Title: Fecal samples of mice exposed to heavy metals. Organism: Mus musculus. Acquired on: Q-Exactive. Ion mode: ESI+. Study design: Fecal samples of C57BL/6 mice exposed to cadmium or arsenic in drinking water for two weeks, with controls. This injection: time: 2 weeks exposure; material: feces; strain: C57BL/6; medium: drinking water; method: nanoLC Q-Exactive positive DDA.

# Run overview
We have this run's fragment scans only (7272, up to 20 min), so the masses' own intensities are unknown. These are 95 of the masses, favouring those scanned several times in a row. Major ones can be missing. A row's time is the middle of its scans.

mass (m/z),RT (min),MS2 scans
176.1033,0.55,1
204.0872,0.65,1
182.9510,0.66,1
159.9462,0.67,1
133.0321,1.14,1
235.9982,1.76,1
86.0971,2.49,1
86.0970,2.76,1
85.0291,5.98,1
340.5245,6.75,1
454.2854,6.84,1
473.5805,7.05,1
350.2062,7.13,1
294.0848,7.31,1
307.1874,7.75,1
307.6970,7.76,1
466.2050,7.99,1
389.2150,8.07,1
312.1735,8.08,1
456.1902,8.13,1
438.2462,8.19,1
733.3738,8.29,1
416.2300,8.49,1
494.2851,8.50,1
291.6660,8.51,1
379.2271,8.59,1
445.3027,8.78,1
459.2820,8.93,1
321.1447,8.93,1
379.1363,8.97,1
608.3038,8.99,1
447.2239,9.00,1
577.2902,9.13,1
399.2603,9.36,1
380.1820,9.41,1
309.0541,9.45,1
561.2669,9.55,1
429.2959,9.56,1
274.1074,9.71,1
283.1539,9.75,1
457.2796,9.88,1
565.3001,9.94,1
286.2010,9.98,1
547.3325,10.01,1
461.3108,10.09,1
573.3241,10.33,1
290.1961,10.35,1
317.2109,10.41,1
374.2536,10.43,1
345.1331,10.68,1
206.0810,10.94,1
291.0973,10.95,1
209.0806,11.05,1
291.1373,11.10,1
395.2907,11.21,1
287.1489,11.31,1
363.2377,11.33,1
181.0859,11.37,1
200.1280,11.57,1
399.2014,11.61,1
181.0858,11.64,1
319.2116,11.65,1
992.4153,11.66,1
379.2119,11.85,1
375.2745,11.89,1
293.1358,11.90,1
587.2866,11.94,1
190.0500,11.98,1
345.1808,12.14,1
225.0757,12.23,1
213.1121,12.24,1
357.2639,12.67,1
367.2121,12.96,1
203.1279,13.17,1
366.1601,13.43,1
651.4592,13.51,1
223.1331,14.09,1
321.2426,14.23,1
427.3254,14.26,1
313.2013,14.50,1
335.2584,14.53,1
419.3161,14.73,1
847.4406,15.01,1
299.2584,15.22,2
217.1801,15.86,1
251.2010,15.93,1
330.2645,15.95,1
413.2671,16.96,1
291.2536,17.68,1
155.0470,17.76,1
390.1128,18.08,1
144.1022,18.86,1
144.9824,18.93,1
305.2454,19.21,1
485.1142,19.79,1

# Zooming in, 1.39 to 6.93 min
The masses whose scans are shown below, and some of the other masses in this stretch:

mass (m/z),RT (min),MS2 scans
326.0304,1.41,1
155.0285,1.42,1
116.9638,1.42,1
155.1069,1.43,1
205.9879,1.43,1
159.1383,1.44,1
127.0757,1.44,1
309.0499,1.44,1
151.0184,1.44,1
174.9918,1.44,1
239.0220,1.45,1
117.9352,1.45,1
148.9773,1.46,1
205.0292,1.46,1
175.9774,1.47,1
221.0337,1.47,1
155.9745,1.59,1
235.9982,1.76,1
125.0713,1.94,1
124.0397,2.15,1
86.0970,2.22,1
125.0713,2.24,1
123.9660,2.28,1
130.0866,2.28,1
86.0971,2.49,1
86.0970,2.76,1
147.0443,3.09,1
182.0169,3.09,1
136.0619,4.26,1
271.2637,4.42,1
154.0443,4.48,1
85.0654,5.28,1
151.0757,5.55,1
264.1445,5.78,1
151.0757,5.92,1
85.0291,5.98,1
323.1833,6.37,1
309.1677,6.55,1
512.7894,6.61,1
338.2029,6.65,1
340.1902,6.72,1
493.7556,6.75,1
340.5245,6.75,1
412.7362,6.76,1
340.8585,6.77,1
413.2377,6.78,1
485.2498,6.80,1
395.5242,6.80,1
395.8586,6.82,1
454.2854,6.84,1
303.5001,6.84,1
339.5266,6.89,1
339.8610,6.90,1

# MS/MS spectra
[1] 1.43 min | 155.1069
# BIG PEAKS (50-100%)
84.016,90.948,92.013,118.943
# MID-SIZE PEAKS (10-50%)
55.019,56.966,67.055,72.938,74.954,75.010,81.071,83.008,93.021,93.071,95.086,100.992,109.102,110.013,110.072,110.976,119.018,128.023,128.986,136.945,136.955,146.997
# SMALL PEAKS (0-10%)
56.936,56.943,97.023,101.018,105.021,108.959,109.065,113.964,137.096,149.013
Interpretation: The ion is C9H15O2+. Much of the strong signal is not assigned to this ion.

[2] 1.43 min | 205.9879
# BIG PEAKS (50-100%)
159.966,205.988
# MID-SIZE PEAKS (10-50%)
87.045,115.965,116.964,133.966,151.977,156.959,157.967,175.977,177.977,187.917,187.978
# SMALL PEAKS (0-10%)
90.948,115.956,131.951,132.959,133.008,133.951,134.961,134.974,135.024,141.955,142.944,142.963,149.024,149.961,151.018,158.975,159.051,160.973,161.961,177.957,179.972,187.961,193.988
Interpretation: Reads as inorganic or metal-containing ion. Confidence 0.80.

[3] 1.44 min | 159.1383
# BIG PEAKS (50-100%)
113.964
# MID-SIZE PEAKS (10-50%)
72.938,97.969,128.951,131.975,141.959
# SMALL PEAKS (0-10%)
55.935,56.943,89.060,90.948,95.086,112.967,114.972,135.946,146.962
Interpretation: Likely formula C9H18O2 ([M+H]+, ion C9H19O2+). Much of the strong signal is not assigned to this ion.

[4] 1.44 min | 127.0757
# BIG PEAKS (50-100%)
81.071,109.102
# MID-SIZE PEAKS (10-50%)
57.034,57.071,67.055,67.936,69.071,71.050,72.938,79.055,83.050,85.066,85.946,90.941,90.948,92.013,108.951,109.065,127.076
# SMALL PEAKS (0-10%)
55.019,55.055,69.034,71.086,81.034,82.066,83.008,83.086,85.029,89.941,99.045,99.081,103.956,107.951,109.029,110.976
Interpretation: Likely formula C7H10O2 ([M+H]+, ion C7H11O2+). Confidence 0.90.
Assigned peaks: 127.076 precursor; 109.065 C7H9O+ loss of H2O; 99.081 C6H11O+ loss of CO; 99.045 C5H7O2+ loss of C2H4; 85.066 C5H9O+ loss of C2H2O; 83.086 C6H11+ loss of CO2; 83.050 C5H7O+ loss of C2H4O; 81.071 C6H9+ loss of CH2O2; 81.034 C5H5O+ loss of C2H6O; 79.055 C6H7+ loss of CH4O2; 71.086 C5H11+ loss of C2O2; 71.050 C4H7O+ loss of C3H4O; 69.071 C5H9+ loss of C2H2O2; 69.034 C4H5O+ loss of C3H6O; 67.055 C5H7+ loss of C2H4O2; 57.071 C4H9+ loss of C3H2O2; 57.034 C3H5O+ loss of C4H6O; 55.055 C4H7+ loss of C3H4O2; 55.019 C3H3O+ loss of C4H8O

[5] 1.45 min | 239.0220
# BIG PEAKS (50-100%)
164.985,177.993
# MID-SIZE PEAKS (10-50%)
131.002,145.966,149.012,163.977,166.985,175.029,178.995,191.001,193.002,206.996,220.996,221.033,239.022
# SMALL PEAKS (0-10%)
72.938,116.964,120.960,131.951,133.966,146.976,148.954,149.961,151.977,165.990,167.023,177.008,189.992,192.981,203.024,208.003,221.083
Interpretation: Reads as metal adduct ion. Confidence 0.64.

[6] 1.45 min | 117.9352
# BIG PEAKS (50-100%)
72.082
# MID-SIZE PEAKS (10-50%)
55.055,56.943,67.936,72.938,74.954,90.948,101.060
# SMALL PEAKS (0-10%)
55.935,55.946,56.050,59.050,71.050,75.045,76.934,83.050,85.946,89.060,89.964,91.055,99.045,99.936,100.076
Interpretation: Unassigned.

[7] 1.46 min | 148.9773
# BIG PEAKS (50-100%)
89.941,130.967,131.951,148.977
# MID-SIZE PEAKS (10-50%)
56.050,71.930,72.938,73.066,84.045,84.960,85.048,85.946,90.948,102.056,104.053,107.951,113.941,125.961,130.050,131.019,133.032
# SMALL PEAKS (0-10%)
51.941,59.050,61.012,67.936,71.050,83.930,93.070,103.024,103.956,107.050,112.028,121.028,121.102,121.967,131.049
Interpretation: Likely iron adduct ion: FeC2H7NO3+. Confidence 0.97.

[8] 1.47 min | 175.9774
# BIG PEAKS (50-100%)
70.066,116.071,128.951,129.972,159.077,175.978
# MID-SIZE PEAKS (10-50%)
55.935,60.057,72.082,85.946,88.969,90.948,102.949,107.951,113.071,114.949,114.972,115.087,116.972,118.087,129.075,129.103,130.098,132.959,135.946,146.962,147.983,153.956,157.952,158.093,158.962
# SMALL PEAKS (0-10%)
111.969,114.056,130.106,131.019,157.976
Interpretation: Likely iron adduct ion: FeC4H8O4+. Confidence 0.97.

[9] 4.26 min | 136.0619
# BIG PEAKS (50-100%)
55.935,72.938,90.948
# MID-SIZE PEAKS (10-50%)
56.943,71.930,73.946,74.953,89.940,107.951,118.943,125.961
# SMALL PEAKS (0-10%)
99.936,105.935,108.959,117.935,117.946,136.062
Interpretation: Best ion formula, uncertain: C5H6N5+. Much of the strong signal is not assigned to this ion.

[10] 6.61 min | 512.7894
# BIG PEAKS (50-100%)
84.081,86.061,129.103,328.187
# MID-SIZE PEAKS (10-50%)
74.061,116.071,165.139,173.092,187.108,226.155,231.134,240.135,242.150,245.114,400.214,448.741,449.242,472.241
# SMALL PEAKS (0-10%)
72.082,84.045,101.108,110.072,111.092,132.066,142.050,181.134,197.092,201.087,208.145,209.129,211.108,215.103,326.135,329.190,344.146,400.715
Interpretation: Small ions: 173.092 C7H13N2O3+, 165.139 C10H17N2+, 142.050 C6H8NO3+, 132.066 C5H10NO3+, 116.071 C5H10NO2+, 111.092 C6H11N2+, 110.072 C5H8N3+, 101.108 C5H13N2+, 86.061 C4H8NO+, 84.081 C5H10N+, 84.045 C4H6NO+, 74.061 C3H8NO+, 72.082 C4H10N+. Possible markers: 84.081 (lysine or pipecolate immonium).

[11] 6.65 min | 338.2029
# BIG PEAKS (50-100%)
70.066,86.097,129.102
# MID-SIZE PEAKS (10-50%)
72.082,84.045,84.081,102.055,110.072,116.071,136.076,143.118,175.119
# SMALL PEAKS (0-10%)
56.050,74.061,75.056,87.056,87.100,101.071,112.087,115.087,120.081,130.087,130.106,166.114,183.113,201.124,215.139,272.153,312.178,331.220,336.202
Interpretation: Small ions: 116.071 C5H10NO2+, 112.087 C5H10N3+, 110.072 C5H8N3+, 102.055 C4H8NO2+, 87.056 C3H7N2O+, 86.097 C5H12N+, 84.081 C5H10N+, 84.045 C4H6NO+, 72.082 C4H10N+, 70.066 C4H8N+. Possible markers: 110.072 (histidine immonium), 86.097 (leucine or isoleucine immonium), 84.081 (lysine or pipecolate immonium).

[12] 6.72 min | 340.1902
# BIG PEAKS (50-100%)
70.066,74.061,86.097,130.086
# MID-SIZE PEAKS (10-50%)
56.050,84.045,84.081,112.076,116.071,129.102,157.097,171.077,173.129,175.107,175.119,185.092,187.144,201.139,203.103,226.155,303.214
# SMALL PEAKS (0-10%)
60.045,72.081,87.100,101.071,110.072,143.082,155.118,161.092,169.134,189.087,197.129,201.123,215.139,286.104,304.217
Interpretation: Small ions: 116.071 C5H10NO2+, 110.072 C5H8N3+, 101.071 C4H9N2O+, 86.097 C5H12N+, 84.081 C5H10N+, 84.045 C4H6NO+, 74.061 C3H8NO+, 72.081 C4H10N+, 70.066 C4H8N+, 60.045 C2H6NO+, 56.050 C3H6N+. Possible markers: 86.097 (leucine or isoleucine immonium), 84.081 (lysine or pipecolate immonium), 84.045 (glutamate or glutamine fragment).

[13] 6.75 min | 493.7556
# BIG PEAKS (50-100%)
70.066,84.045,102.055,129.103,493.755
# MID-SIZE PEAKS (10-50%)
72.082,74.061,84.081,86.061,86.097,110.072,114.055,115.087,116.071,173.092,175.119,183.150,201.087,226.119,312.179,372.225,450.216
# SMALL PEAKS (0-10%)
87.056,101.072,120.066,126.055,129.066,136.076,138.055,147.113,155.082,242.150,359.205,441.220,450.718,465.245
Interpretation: Small ions: 173.092 C7H13N2O3+, 147.113 C6H15N2O2+, 129.066 C5H9N2O2+, 120.066 C4H10NO3+, 116.071 C5H10NO2+, 115.087 C5H11N2O+, 114.055 C5H8NO2+, 110.072 C5H8N3+, 102.055 C4H8NO2+, 101.072 C4H9N2O+, 87.056 C3H7N2O+, 86.097 C5H12N+, 86.061 C4H8NO+, 84.081 C5H10N+, 84.045 C4H6NO+, 74.061 C3H8NO+, 72.082 C4H10N+, 70.066 C4H8N+. Possible markers: 110.072 (histidine immonium), 86.097 (leucine or isoleucine immonium), 84.081 (lysine or pipecolate immonium).

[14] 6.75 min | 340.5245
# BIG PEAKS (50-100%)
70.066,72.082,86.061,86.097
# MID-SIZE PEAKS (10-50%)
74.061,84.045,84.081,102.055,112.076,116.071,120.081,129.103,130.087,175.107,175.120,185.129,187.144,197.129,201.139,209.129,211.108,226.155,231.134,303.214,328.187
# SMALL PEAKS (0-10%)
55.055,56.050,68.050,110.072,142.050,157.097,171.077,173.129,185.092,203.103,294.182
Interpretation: Small ions: 120.081 C8H10N+, 116.071 C5H10NO2+, 110.072 C5H8N3+, 102.055 C4H8NO2+, 86.097 C5H12N+, 86.061 C4H8NO+, 84.081 C5H10N+, 84.045 C4H6NO+, 74.061 C3H8NO+, 72.082 C4H10N+, 70.066 C4H8N+, 68.050 C4H6N+, 56.050 C3H6N+, 55.055 C4H7+. Possible markers: 86.097 (leucine or isoleucine immonium), 84.081 (lysine or pipecolate immonium), 84.045 (glutamate or glutamine fragment).

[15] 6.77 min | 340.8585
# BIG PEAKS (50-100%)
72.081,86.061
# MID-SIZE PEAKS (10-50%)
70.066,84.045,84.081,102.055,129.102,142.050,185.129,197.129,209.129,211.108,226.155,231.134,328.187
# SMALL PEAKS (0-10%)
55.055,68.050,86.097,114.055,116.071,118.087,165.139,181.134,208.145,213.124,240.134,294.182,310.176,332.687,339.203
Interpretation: Small ions: 114.055 C5H8NO2+, 102.055 C4H8NO2+, 86.061 C4H8NO+, 84.081 C5H10N+, 84.045 C4H6NO+, 72.081 C4H10N+, 70.066 C4H8N+, 68.050 C4H6N+, 55.055 C4H7+. Possible markers: 84.081 (lysine or pipecolate immonium), 70.066 (proline immonium).

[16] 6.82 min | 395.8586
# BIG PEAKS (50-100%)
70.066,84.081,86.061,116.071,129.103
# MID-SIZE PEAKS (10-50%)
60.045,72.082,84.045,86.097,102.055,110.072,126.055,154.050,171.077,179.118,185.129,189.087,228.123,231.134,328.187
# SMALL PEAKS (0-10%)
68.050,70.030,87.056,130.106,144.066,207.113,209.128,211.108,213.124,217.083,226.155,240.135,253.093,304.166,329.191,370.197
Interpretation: Small ions: 171.077 C7H11N2O3+, 116.071 C5H10NO2+, 110.072 C5H8N3+, 102.055 C4H8NO2+, 86.097 C5H12N+, 86.061 C4H8NO+, 84.081 C5H10N+, 84.045 C4H6NO+, 72.082 C4H10N+, 70.066 C4H8N+, 68.050 C4H6N+, 60.045 C2H6NO+. Possible markers: 110.072 (histidine immonium), 86.097 (leucine or isoleucine immonium), 84.081 (lysine or pipecolate immonium).

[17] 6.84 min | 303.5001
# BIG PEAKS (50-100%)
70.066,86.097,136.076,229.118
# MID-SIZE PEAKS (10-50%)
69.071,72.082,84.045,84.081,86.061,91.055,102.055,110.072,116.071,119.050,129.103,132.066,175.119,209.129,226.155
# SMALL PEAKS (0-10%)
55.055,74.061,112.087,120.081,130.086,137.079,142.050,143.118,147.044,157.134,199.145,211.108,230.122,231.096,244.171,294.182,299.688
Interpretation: Small ions: 102.055 C4H8NO2+, 91.055 C7H7+, 86.097 C5H12N+, 86.061 C4H8NO+, 84.081 C5H10N+, 84.045 C4H6NO+, 72.082 C4H10N+, 70.066 C4H8N+, 69.071 C5H9+. Possible markers: 86.097 (leucine or isoleucine immonium), 84.081 (lysine or pipecolate immonium), 84.045 (glutamate or glutamine fragment).

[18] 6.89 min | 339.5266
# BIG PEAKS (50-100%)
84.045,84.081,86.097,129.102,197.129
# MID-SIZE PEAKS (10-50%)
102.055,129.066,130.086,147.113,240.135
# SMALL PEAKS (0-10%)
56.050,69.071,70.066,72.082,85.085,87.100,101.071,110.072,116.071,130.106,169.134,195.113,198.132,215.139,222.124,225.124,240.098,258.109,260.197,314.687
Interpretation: Small ions: 129.066 C5H9N2O2+, 102.055 C4H8NO2+, 86.097 C5H12N+, 84.081 C5H10N+, 84.045 C4H6NO+, 72.082 C4H10N+, 70.066 C4H8N+, 69.071 C5H9+. Possible markers: 86.097 (leucine or isoleucine immonium), 84.081 (lysine or pipecolate immonium), 84.045 (glutamate or glutamine fragment).

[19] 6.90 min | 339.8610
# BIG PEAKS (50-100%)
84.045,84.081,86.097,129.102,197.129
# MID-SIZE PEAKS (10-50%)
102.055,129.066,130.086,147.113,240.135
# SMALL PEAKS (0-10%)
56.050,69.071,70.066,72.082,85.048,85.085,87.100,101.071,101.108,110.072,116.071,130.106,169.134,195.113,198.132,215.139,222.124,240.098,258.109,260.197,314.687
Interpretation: Small ions: 129.066 C5H9N2O2+, 110.072 C5H8N3+, 102.055 C4H8NO2+, 86.097 C5H12N+, 84.081 C5H10N+, 84.045 C4H6NO+, 72.082 C4H10N+, 70.066 C4H8N+, 69.071 C5H9+. Possible markers: 86.097 (leucine or isoleucine immonium), 84.081 (lysine or pipecolate immonium), 84.045 (glutamate or glutamine fragment).

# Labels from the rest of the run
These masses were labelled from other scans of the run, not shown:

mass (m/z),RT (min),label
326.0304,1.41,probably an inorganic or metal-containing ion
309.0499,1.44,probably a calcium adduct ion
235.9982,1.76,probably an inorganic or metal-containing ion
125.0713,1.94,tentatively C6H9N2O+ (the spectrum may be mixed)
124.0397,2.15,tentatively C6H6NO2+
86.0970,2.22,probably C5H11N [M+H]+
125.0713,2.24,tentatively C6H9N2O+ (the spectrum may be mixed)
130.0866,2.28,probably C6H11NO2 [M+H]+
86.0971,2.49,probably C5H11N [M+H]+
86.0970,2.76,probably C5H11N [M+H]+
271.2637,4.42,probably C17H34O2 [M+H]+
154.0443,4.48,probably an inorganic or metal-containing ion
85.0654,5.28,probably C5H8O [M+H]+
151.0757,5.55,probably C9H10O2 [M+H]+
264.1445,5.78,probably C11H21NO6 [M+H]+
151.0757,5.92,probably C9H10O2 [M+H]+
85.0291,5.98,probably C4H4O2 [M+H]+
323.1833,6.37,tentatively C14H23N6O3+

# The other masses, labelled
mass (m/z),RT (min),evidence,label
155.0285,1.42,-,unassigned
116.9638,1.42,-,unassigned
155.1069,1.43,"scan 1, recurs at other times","probably C9H15O2+ (the spectrum may be mixed) (perhaps background, or a peak's tail)"
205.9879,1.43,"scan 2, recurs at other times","probably an inorganic or metal-containing ion (perhaps background, or a peak's tail)"
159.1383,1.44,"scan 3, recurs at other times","probably C9H18O2 [M+H]+ (the spectrum may be mixed) (perhaps background, or a peak's tail)"
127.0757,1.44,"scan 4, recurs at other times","probably C7H10O2 [M+H]+ (perhaps background, or a peak's tail)"
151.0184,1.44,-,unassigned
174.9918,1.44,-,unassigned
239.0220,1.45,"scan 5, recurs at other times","probably a metal adduct ion (perhaps background, or a peak's tail)"
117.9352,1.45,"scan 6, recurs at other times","unassigned (perhaps background, or a peak's tail)"
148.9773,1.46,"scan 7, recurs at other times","probably an iron adduct ion (perhaps background, or a peak's tail)"
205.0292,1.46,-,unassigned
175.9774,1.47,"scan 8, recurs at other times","probably an iron adduct ion (perhaps background, or a peak's tail)"
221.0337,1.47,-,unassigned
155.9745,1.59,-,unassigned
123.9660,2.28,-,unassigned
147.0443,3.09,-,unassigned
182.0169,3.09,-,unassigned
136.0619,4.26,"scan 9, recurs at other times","tentatively C5H6N5+ (the spectrum may be mixed) (perhaps background, or a peak's tail)"
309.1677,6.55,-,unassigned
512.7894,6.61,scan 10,unassigned
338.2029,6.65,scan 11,unassigned
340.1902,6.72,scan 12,unassigned
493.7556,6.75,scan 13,unassigned
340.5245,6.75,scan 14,unassigned
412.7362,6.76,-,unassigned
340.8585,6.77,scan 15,unassigned
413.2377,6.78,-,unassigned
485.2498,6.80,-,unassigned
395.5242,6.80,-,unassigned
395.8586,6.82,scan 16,unassigned
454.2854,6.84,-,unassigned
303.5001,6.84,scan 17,unassigned
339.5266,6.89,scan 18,unassigned
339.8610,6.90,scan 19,unassigned